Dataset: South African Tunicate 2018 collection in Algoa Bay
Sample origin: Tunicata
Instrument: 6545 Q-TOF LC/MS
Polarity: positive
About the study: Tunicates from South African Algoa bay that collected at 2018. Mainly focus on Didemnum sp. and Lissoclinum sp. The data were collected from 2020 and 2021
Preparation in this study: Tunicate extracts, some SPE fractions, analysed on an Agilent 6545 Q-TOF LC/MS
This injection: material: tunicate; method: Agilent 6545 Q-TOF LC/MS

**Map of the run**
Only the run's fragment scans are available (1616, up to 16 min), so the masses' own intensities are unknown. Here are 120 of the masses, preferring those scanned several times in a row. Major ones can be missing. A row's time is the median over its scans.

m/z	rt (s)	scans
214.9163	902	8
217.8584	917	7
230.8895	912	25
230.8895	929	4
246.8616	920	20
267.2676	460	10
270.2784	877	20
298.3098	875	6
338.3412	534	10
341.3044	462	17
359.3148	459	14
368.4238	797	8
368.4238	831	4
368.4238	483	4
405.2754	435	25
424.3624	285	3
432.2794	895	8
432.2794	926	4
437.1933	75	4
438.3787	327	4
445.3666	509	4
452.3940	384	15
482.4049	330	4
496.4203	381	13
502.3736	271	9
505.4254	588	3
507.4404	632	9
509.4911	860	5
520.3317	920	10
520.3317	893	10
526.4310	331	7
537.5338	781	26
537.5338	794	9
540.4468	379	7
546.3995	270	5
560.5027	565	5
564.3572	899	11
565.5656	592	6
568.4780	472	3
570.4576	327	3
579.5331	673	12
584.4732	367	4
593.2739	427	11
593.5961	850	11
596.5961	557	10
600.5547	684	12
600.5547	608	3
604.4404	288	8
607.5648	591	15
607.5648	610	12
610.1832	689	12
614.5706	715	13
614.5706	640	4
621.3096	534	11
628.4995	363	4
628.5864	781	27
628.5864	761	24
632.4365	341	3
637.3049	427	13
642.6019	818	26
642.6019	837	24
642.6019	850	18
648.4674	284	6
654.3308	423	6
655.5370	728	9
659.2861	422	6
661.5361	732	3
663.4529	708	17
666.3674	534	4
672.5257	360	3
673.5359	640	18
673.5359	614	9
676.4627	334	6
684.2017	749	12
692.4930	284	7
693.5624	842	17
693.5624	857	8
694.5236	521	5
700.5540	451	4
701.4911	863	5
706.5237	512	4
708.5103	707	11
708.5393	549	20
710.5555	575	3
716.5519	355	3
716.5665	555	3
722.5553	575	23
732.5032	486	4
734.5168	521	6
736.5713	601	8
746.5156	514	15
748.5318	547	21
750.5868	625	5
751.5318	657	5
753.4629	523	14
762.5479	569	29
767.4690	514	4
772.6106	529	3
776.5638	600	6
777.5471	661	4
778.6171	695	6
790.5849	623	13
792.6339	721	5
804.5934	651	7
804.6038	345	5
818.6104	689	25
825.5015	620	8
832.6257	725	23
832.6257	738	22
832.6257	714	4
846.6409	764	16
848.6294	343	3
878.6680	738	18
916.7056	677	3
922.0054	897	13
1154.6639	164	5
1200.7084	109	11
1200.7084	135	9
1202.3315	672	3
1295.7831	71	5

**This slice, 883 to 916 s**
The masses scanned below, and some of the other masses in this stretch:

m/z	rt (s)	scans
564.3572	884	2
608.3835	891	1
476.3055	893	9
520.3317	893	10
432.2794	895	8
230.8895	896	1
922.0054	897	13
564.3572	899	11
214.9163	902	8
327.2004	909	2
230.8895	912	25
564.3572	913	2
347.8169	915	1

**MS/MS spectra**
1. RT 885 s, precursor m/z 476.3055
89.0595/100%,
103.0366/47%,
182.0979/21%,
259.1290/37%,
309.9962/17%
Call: Likely decaethylene glycol, OCCOCCOCCOCCOCCOCCOCCOCCOCCOCCO (C20H42O11, [M+NH4]+).

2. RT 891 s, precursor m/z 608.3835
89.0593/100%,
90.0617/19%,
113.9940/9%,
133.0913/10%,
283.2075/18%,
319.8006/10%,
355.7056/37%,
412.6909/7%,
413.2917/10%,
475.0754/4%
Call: Likely HO-PEG13-OH, OCCOCCOCCOCCOCCOCCOCCOCCOCCOCCOCCOCCOCCO (C26H54O14, [M+NH4]+). This scan alone may not settle the call. (p = 0.81).
Candidates for C26H54O14 [M+NH4]+, with the chance of each:
HO-PEG13-OH, OCCOCCOCCOCCOCCOCCOCCOCCOCCOCCOCCOCCOCCO, p=0.81
not listed, p=0.19
Annotated peaks:
89.0593: C4H9O2+ (piece *CCOCCO)
413.2917: C23H41O6+

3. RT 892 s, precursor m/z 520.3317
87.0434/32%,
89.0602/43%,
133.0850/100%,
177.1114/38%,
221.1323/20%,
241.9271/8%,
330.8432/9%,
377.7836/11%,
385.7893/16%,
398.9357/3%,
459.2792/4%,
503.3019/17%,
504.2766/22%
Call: [M+NH4]+ of C22H46O12: undecaethylene glycol, OCCOCCOCCOCCOCCOCCOCCOCCOCCOCCOCCO, or an isomer much like it. (p = 0.93).
Candidates for C22H46O12 [M+NH4]+, with the chance of each:
undecaethylene glycol, OCCOCCOCCOCCOCCOCCOCCOCCOCCOCCOCCO, p=0.46
not listed, p=0.54
Annotated peaks:
87.0434: C4H7O2+
89.0602: C4H9O2+
133.0850: C6H13O3+
177.1114: C8H17O4+
221.1323: C17H17+
459.2792: C20H43O11+

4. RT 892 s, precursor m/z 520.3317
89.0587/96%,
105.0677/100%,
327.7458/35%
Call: Ion formula C22H50NO12+; adduct and structure open. This scan alone may not settle the call. Some main peaks are unassigned, so the spectrum may be mixed.

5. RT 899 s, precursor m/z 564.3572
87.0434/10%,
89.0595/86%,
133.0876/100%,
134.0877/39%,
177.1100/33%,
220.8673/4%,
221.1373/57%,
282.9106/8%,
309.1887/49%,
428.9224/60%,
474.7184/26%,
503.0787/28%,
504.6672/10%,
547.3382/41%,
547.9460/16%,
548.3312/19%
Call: Tentative composition C24H54NO13+.

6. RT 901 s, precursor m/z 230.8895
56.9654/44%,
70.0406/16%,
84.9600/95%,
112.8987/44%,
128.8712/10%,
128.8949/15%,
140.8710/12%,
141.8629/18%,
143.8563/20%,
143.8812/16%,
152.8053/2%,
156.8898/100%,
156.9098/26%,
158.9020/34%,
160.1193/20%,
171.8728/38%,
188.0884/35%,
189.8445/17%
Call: Likely inorganic or metal-containing ion. (p = 0.65)

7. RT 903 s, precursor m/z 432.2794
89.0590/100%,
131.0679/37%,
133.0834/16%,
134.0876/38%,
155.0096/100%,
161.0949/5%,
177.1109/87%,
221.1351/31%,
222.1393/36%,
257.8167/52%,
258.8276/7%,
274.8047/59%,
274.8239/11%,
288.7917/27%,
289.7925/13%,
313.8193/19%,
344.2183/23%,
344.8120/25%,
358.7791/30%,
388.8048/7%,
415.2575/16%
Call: Tentative composition C18H42NO10+. This scan alone may not settle the call. Some main peaks are unassigned, so the spectrum may be mixed.

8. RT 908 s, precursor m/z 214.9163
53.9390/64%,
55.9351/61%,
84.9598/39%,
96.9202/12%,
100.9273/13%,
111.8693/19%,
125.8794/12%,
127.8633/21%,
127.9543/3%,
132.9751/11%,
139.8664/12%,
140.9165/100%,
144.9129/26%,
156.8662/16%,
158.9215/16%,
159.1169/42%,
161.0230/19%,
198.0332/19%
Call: Likely inorganic or metal-containing ion. (p = 0.65)

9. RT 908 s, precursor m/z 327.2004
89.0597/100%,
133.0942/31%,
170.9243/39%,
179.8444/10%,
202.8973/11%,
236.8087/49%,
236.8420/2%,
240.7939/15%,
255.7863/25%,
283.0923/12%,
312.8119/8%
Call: Tentative composition C14H31O8+. Possibly formed in the source. Some main peaks are unassigned, so the spectrum may be mixed.

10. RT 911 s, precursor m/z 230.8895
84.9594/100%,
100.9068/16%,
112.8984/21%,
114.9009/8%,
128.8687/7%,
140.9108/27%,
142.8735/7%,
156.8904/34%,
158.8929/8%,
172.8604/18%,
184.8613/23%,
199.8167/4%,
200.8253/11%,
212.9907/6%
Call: Likely inorganic or metal-containing ion. (p = 0.80)

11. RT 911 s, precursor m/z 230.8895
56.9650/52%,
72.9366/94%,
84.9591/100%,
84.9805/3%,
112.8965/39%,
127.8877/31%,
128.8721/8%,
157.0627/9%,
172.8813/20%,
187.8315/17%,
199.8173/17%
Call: Likely inorganic or metal-containing ion. (p = 0.80)

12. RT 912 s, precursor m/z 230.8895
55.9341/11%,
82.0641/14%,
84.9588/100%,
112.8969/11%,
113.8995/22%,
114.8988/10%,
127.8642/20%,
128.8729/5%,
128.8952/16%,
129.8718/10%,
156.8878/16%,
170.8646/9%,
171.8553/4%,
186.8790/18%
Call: Likely inorganic or metal-containing ion. (p = 0.65)

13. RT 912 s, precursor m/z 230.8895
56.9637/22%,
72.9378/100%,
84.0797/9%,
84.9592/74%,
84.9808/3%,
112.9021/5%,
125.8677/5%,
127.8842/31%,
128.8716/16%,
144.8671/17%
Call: Likely inorganic or metal-containing ion. (p = 0.80)

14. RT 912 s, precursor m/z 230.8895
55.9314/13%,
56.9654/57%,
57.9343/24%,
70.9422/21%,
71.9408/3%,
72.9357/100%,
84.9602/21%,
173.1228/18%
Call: Likely inorganic or metal-containing ion. (p = 0.80)

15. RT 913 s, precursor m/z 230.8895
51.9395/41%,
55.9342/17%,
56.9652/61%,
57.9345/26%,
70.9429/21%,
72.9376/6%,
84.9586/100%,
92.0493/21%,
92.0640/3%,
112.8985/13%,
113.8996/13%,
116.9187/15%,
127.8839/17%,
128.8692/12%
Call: Likely inorganic or metal-containing ion. (p = 0.65)

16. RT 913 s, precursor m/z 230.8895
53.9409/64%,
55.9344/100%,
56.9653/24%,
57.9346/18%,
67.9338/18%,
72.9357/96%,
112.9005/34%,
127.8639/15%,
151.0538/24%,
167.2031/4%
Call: Likely inorganic or metal-containing ion. This scan alone may not settle the call. (p = 0.78)

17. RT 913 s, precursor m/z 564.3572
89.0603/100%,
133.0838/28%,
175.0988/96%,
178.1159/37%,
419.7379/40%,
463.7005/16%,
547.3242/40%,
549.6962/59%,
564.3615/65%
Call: Tentative composition C24H54NO13+.

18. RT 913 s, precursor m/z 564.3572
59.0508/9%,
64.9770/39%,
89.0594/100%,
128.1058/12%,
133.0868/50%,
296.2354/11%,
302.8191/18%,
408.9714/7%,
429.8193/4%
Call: Likely dodecaethylene glycol, OCCOCCOCCOCCOCCOCCOCCOCCOCCOCCOCCOCCO (C24H50O13, [M+NH4]+).

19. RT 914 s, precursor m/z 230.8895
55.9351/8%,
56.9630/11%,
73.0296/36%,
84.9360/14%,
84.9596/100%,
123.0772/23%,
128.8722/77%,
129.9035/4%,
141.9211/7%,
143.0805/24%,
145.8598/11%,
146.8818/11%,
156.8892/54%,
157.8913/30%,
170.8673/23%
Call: Likely inorganic or metal-containing ion. (p = 0.65)

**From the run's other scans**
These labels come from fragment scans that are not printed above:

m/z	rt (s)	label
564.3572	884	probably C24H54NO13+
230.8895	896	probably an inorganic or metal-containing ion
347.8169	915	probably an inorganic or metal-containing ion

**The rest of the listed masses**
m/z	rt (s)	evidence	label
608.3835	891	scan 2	likely HO-PEG13-OH, C26H54O14 [M+NH4]+, usually a lab contaminant
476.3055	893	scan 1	likely decaethylene glycol, C20H42O11 [M+NH4]+, usually a lab contaminant
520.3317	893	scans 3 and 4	undecaethylene glycol or an isomer, C22H46O12 [M+NH4]+, usually a lab contaminant
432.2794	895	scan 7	tentatively C18H42NO10+ (the spectrum may be mixed)
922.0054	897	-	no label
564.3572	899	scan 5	tentatively C24H54NO13+
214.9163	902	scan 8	probably an inorganic or metal-containing ion
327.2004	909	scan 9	tentatively C14H31O8+ (the spectrum may be mixed)
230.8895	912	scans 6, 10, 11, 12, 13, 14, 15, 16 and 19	probably an inorganic or metal-containing ion
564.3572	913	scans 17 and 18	likely dodecaethylene glycol, C24H50O13 [M+NH4]+, usually a lab contaminant